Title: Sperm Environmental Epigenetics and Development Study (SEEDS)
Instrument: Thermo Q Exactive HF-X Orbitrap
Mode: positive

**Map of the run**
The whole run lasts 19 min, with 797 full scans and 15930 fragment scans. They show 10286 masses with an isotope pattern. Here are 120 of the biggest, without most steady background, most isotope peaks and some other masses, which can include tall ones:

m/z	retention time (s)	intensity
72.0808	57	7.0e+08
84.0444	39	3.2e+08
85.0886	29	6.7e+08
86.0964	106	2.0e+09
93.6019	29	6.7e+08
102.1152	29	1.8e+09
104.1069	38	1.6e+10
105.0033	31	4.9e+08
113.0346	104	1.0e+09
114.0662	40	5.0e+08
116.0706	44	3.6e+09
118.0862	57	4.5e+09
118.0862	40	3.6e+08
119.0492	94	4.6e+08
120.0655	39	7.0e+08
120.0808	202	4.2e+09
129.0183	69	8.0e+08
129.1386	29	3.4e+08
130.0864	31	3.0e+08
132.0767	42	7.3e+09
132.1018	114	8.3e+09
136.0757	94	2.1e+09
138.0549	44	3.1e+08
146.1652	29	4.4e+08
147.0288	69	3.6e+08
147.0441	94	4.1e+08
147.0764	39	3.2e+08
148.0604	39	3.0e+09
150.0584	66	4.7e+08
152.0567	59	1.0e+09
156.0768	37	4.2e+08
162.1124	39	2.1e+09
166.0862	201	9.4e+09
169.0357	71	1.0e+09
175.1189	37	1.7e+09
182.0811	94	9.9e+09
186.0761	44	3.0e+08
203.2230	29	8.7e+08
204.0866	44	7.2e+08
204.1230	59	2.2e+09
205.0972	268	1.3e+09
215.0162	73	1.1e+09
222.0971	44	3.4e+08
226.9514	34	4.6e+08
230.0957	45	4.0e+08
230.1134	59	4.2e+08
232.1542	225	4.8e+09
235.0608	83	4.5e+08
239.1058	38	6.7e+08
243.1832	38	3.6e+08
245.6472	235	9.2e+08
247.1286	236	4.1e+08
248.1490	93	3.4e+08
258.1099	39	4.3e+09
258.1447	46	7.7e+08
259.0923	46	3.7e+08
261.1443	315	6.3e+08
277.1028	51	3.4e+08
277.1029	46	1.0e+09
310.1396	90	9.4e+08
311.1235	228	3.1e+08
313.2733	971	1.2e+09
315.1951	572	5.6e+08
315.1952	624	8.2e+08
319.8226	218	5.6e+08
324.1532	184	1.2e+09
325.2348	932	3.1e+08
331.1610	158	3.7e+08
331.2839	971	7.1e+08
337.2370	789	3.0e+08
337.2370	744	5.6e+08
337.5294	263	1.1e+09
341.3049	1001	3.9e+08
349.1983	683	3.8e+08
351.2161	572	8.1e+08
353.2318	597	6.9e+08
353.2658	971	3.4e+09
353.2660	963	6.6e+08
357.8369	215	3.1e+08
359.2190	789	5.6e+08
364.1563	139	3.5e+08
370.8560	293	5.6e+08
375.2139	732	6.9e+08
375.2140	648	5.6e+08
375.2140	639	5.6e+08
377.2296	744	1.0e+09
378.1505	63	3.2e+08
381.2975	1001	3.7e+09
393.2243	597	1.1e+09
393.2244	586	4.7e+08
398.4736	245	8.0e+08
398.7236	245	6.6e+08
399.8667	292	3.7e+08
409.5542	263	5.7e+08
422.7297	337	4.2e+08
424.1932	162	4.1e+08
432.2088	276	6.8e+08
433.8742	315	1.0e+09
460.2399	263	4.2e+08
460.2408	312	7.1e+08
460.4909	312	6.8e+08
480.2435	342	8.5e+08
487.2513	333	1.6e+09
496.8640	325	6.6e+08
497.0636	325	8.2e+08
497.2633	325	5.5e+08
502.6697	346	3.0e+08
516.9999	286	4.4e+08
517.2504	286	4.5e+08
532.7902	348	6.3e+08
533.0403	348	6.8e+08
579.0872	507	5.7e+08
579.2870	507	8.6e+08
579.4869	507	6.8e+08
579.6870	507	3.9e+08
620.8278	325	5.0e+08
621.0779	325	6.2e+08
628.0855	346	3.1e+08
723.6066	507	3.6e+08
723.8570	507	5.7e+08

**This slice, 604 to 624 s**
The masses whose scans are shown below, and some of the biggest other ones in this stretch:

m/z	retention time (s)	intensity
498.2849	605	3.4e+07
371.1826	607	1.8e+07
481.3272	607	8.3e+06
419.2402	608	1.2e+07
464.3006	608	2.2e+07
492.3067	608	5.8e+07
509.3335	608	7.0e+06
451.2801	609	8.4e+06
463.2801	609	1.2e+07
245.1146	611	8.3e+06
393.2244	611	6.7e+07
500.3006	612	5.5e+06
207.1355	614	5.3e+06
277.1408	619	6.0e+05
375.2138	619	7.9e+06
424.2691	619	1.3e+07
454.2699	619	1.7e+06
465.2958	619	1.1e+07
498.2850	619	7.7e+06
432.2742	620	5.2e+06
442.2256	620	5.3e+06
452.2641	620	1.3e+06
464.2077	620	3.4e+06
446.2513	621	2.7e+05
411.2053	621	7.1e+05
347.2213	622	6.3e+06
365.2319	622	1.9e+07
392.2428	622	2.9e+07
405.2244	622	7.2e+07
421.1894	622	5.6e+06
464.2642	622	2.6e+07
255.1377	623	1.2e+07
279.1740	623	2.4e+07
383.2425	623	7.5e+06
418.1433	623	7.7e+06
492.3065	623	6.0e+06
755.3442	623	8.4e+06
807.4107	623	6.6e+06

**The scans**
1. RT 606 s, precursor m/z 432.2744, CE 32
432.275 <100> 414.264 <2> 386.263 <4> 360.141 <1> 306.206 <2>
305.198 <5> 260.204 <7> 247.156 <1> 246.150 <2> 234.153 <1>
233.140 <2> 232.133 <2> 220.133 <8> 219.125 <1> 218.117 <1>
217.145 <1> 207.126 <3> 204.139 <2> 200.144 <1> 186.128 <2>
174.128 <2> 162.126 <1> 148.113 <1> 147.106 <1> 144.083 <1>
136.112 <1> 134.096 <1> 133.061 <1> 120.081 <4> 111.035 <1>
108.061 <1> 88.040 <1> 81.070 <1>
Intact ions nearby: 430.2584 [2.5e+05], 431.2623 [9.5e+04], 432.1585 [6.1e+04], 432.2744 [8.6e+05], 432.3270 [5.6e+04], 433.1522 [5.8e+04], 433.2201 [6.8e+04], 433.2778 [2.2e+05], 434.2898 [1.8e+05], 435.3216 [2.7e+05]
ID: Best ion formula, uncertain: C25H38NO5+. (p = 0.81).
Annotated peaks: 81.070 C6H9+; 88.040 C3H6NO2+; 120.081 C8H10N+; 134.096 C9H12N+; 136.112 C9H14N+; 148.113 C10H14N+; 174.128 C12H16N+; 186.128 C13H16N+; 200.144 C14H18N+; 204.139 C13H18NO+; 207.126 C12H17NO2+•; 218.117 C13H16NO2+; 219.125 C13H17NO2+•; 220.133 C13H18NO2+; 232.133 C14H18NO2+; 246.150 C15H20NO2+; 247.156 C15H21NO2+•; 305.198 C18H27NO3+•; 306.206 C18H28NO3+; 414.264 C25H36NO4+ loss of H2O; 432.275 precursor

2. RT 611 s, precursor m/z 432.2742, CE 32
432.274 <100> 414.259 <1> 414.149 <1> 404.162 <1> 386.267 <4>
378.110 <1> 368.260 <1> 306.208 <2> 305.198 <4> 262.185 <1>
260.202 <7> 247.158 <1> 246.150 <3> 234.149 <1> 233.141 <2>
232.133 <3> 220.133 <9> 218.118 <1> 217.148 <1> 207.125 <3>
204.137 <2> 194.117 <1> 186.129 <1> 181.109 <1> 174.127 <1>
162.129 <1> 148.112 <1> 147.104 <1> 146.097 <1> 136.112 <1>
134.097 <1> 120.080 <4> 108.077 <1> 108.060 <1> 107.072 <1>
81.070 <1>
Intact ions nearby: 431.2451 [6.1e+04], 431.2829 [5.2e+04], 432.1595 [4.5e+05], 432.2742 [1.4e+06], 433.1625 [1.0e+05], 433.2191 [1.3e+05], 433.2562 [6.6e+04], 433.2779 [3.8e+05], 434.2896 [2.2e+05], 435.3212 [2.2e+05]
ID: Best ion formula, uncertain: C25H38NO5+. (p = 0.81).
Annotated peaks: 81.070 C6H9+; 120.080 C8H10N+; 134.097 C9H12N+; 136.112 C9H14N+; 146.097 C10H12N+; 147.104 C10H13N+•; 148.112 C10H14N+; 162.129 C11H16N+; 174.127 C12H16N+; 194.117 C11H16NO2+; 207.125 C12H17NO2+•; 218.118 C13H16NO2+; 220.133 C13H18NO2+; 232.133 C14H18NO2+; 233.141 C14H19NO2+•; 234.149 C14H20NO2+; 247.158 C15H21NO2+•; 305.198 C18H27NO3+•; 432.274 precursor

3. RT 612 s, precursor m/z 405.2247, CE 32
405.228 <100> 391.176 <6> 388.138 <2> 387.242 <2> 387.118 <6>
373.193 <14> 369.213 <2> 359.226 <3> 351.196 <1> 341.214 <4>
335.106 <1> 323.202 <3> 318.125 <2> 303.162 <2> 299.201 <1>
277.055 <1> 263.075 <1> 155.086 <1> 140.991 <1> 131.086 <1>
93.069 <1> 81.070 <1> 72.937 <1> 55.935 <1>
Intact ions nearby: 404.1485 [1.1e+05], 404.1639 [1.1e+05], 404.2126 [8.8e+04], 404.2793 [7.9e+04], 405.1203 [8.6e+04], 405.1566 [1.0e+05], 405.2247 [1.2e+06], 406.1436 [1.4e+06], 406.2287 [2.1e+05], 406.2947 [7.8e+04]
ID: Low-mass fragments fit 155.086 C12H11+, 81.070 C6H9+.

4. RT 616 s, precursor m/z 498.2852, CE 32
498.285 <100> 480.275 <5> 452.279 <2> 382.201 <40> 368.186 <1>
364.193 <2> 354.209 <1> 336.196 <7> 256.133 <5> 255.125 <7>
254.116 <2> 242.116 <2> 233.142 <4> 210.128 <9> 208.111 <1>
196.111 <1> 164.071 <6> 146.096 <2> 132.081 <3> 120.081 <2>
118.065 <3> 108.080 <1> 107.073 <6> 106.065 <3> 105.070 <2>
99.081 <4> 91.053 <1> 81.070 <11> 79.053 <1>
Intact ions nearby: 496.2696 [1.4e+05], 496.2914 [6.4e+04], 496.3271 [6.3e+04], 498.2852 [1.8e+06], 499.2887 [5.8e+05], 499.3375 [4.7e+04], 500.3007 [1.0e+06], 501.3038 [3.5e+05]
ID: The ion is C29H40NO6+. (p = 0.98).
Annotated peaks: 81.070 C6H9+; 99.081 C6H11O+; 105.070 C8H9+; 106.065 C7H8N+; 107.073 C7H9N+•; 118.065 C8H8N+; 120.081 C8H10N+; 132.081 C9H10N+; 146.096 C10H12N+; 164.071 C9H10NO2+; 210.128 C15H16N+; 255.125 C16H17NO2+•; 256.133 C16H18NO2+; 336.196 C22H26NO2+; 382.201 C23H28NO4+; 452.279 C28H38NO4+ loss of CH2O2; 480.275 C29H38NO5+ loss of H2O; 498.285 precursor

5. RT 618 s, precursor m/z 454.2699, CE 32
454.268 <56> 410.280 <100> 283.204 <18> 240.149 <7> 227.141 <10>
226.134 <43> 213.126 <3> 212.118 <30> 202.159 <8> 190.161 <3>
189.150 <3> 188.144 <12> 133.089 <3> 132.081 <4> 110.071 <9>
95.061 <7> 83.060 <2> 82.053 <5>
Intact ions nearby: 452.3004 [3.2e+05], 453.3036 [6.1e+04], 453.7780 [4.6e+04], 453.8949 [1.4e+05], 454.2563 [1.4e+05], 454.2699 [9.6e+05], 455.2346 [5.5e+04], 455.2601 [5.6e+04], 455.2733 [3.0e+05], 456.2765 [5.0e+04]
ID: Tentative formulas, best first: C26H36N3O4+ 0.83. Top candidate: [M+H]+ of C26H35N3O4. If C26H36N3O4+: assigned ions: 410.280 C25H36N3O2+, 240.149 C15H18N3+, 226.134 C14H16N3+, 212.118 C13H14N3+, 202.159 C14H20N+, 188.144 C13H18N+, 132.081 C9H10N+, 110.071 C5H8N3+, 95.061 C5H7N2+. Neutral losses: CO2 to 410.280.

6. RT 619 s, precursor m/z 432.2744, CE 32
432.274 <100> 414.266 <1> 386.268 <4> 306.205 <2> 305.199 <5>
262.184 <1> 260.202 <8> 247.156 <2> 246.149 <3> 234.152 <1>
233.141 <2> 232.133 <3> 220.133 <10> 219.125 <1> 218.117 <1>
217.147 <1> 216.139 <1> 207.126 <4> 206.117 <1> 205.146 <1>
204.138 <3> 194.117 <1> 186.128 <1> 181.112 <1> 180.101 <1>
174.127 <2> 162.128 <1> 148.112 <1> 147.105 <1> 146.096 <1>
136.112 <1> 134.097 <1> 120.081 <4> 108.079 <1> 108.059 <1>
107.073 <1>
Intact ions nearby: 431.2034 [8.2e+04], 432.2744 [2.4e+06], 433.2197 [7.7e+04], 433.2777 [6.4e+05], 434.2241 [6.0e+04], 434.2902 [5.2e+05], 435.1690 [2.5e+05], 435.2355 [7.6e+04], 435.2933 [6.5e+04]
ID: Best ion formula, uncertain: C25H38NO5+. (p = 0.81).
Annotated peaks: 120.081 C8H10N+; 134.097 C9H12N+; 136.112 C9H14N+; 146.096 C10H12N+; 147.105 C10H13N+•; 148.112 C10H14N+; 162.128 C11H16N+; 174.127 C12H16N+; 180.101 C10H14NO2+; 186.128 C13H16N+; 194.117 C11H16NO2+; 204.138 C13H18NO+; 207.126 C12H17NO2+•; 216.139 C14H18NO+; 217.147 C14H19NO+•; 218.117 C13H16NO2+; 220.133 C13H18NO2+; 232.133 C14H18NO2+; 233.141 C14H19NO2+•; 246.149 C15H20NO2+; 247.156 C15H21NO2+•; 305.199 C18H27NO3+•; 414.266 C25H36NO4+ loss of H2O; 432.274 precursor

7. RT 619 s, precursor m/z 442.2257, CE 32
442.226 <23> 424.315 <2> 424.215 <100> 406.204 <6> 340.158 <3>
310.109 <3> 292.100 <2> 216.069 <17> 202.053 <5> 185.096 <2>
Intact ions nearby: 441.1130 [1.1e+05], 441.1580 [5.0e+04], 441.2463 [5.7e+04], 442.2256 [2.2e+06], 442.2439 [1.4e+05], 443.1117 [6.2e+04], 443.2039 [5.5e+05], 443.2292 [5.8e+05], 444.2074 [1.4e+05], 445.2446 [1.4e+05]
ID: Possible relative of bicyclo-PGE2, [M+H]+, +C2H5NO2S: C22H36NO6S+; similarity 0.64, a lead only. Tentative formulas, best first: C22H36NO6S+ 0.85. If C22H36NO6S+: assigned ions: 424.215 C22H34NO5S+, 406.204 C22H32NO4S+, 216.069 C9H14NO3S+, 202.053 C8H12NO3S+. Neutral losses: H2O to 424.215.

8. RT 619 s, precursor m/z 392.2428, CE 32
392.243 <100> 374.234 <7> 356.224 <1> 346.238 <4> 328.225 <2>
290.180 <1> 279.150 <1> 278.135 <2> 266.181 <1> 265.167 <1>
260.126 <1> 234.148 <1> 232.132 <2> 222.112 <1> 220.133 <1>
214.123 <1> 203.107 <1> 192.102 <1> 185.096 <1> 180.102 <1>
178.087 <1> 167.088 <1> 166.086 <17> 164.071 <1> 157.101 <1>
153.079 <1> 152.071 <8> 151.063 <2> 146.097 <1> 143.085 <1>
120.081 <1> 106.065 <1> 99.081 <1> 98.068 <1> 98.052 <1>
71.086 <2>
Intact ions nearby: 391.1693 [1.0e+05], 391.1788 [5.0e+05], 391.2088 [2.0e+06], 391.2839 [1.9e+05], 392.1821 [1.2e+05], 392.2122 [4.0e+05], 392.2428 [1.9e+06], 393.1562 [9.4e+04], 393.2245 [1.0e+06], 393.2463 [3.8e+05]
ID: The ion is C22H34NO5+. (p = 1.00).
Annotated peaks: 71.086 C5H11+; 99.081 C6H11O+; 106.065 C7H8N+; 120.081 C8H10N+; 143.085 C11H11+; 146.097 C10H12N+; 151.063 C8H9NO2+•; 152.071 C8H10NO2+; 157.101 C12H13+; 164.071 C9H10NO2+; 166.086 C9H12NO2+; 178.087 C10H12NO2+; 185.096 C13H13O+; 192.102 C11H14NO2+; 214.123 C14H16NO+; 222.112 C12H16NO3+; 346.238 C21H32NO3+ loss of CH2O2; 374.234 C22H32NO4+ loss of H2O; 392.243 precursor

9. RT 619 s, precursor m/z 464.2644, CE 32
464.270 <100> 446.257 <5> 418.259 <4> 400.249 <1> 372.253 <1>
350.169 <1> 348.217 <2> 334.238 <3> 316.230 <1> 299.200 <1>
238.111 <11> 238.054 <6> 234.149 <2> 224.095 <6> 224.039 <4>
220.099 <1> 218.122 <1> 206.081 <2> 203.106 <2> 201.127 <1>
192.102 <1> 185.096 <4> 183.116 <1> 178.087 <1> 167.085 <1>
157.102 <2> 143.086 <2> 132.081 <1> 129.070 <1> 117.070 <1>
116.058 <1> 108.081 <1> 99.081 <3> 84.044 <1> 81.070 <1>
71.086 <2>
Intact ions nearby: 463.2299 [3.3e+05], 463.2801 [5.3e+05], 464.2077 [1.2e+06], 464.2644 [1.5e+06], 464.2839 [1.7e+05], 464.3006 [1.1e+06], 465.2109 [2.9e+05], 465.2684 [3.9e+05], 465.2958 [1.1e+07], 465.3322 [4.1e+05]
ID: Neutral losses: CH2O2 to 418.259. Low-mass fragments fit 157.102 C12H13+, 143.086 C11H11+, 132.081 C9H10N+, 129.070 C10H9+, 117.070 C9H9+, 108.081 C7H10N+, 99.081 C6H11O+, 84.044 C4H6NO+, 81.070 C6H9+, 71.086 C5H11+. The spectrum may be mixed.

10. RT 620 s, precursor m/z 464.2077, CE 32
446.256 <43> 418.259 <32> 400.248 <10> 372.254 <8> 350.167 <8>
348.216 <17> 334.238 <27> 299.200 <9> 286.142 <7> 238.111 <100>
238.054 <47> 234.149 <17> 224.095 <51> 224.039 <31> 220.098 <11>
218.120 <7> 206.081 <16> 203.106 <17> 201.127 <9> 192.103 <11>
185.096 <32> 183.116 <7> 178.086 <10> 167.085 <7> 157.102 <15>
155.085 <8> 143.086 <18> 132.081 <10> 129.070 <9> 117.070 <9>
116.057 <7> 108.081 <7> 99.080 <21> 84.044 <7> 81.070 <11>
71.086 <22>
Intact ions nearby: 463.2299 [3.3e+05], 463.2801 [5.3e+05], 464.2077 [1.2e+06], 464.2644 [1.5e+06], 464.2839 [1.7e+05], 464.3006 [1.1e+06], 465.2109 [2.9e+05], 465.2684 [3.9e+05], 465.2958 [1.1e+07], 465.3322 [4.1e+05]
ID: Tentative formulas, best first: C22H35NNaO6S+ 0.14. Low-mass fragments fit 157.102 C12H13+, 155.085 C12H11+, 143.086 C11H11+, 132.081 C9H10N+, 129.070 C10H9+, 117.070 C9H9+, 108.081 C7H10N+, 99.080 C6H11O+, 84.044 C4H6NO+, 81.070 C6H9+, 71.086 C5H11+. The spectrum may be mixed.

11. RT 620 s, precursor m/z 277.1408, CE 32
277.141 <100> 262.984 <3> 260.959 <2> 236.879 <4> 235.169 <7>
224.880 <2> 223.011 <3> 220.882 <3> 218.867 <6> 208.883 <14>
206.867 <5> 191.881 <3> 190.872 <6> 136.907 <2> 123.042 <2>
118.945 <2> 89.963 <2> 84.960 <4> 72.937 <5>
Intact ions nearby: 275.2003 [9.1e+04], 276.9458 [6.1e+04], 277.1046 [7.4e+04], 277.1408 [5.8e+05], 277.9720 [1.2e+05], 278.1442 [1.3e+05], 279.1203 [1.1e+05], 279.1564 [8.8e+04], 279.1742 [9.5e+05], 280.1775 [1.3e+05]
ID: Likely inorganic or metal-containing ion. (p = 0.80)

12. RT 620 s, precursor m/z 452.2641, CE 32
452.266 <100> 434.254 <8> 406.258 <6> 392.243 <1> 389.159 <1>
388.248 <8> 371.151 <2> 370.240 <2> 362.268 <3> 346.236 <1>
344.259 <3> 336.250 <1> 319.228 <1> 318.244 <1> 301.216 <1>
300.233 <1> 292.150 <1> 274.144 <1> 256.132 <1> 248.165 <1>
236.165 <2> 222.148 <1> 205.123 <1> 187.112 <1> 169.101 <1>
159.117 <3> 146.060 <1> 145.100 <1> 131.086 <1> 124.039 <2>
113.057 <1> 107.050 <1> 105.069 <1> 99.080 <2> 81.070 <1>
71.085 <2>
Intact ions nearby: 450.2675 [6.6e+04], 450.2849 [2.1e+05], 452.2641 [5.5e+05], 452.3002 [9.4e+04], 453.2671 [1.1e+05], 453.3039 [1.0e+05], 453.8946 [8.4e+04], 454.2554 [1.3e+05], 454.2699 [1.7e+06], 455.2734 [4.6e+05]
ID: Best ion formula, uncertain: C24H38NO7+. (p = 0.90).
Annotated peaks: 71.085 C5H11+; 81.070 C6H9+; 99.080 C6H11O+; 105.069 C8H9+; 107.050 C7H7O+; 124.039 C6H6NO2+; 131.086 C10H11+; 145.100 C11H13+; 146.060 C9H8NO+; 159.117 C12H15+; 169.101 C13H13+; 187.112 C13H15O+; 205.123 C13H17O2+; 236.165 C14H22NO2+; 248.165 C15H22NO2+; 274.144 C16H20NO3+; 300.233 C20H30NO+; 301.216 C20H29O2+; 318.244 C20H32NO2+; 319.228 C23H29N+•; 344.259 C22H34NO2+; 362.268 C22H36NO3+ loss of C2H2O4; 388.248 C23H34NO4+ loss of CH2O2 + H2O; 392.243 C22H34NO5+ loss of C2H4O2; 406.258 C23H36NO5+ loss of CH2O2; 434.254 C24H36NO6+ loss of H2O; 452.266 precursor

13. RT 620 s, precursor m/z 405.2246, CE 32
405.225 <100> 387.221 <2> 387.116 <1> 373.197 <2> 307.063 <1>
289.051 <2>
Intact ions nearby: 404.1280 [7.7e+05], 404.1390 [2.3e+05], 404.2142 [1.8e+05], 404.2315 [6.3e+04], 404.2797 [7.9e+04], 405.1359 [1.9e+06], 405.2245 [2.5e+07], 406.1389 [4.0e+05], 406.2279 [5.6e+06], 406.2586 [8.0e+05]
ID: The ion is C21H34NaO6+. This scan alone may not settle the call.

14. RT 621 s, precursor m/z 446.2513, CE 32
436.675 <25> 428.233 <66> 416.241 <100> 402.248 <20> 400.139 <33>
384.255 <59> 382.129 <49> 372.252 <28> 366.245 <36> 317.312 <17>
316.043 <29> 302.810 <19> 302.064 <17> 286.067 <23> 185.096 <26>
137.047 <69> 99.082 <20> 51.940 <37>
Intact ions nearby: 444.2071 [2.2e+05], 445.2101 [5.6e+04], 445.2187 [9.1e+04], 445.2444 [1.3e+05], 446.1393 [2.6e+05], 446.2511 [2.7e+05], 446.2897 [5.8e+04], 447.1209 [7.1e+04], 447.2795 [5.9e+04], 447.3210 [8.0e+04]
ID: Best ion formula, uncertain: C23H37NNaO6+. This ion alone may not settle the call. The spectrum may be mixed.

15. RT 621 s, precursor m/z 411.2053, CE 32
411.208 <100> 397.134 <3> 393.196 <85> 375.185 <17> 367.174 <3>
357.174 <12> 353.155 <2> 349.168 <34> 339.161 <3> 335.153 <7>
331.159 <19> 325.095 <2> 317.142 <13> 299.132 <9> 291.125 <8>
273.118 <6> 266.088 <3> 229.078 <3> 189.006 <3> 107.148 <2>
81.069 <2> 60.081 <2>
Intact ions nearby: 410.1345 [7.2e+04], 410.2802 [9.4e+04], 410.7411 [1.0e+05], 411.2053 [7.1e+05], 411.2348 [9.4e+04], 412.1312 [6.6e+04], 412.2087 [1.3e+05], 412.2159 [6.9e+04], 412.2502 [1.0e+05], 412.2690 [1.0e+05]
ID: Neutral losses: 2 H2O to 375.185, 3 H2O to 357.174.

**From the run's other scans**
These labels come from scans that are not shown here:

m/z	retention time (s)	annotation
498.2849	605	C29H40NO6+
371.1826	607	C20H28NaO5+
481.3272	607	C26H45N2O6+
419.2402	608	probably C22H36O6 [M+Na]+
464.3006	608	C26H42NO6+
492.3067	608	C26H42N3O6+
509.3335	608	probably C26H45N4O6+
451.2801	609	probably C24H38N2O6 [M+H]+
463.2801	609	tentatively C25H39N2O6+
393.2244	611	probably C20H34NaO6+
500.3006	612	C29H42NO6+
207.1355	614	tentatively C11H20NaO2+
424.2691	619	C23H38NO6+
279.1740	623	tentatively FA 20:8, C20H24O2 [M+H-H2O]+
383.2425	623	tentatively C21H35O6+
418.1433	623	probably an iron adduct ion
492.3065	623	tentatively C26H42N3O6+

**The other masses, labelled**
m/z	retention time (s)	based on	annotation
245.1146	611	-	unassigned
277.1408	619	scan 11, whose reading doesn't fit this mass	unassigned
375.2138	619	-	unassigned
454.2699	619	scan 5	unassigned
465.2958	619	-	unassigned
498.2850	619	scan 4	C29H40NO6+
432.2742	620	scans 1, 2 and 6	tentatively C25H38NO5+
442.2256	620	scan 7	unassigned
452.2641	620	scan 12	tentatively C24H38NO7+
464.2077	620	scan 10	unassigned
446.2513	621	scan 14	tentatively C23H37NNaO6+ (the spectrum may be mixed)
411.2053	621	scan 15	unassigned
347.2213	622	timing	probably [M+H-2H2O]+ of the molecule that gives 383.2425 (tentatively C21H34O6)
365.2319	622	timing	probably [M+H-H2O]+ of the molecule that gives 383.2425 (tentatively C21H34O6)
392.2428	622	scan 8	C22H34NO5+
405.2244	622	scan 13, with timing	probably [M+Na]+ of the molecule that gives 383.2425 (tentatively C21H34O6)
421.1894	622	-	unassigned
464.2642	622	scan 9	unassigned
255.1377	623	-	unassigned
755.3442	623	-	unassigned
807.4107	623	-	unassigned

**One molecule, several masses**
- At 623 s, 4 masses probably come from one molecule, C21H34O6: 383.2425 [M+H]+, 405.2244 [M+Na]+, 365.2319 [M+H-H2O]+ and 347.2213 [M+H-2H2O]+.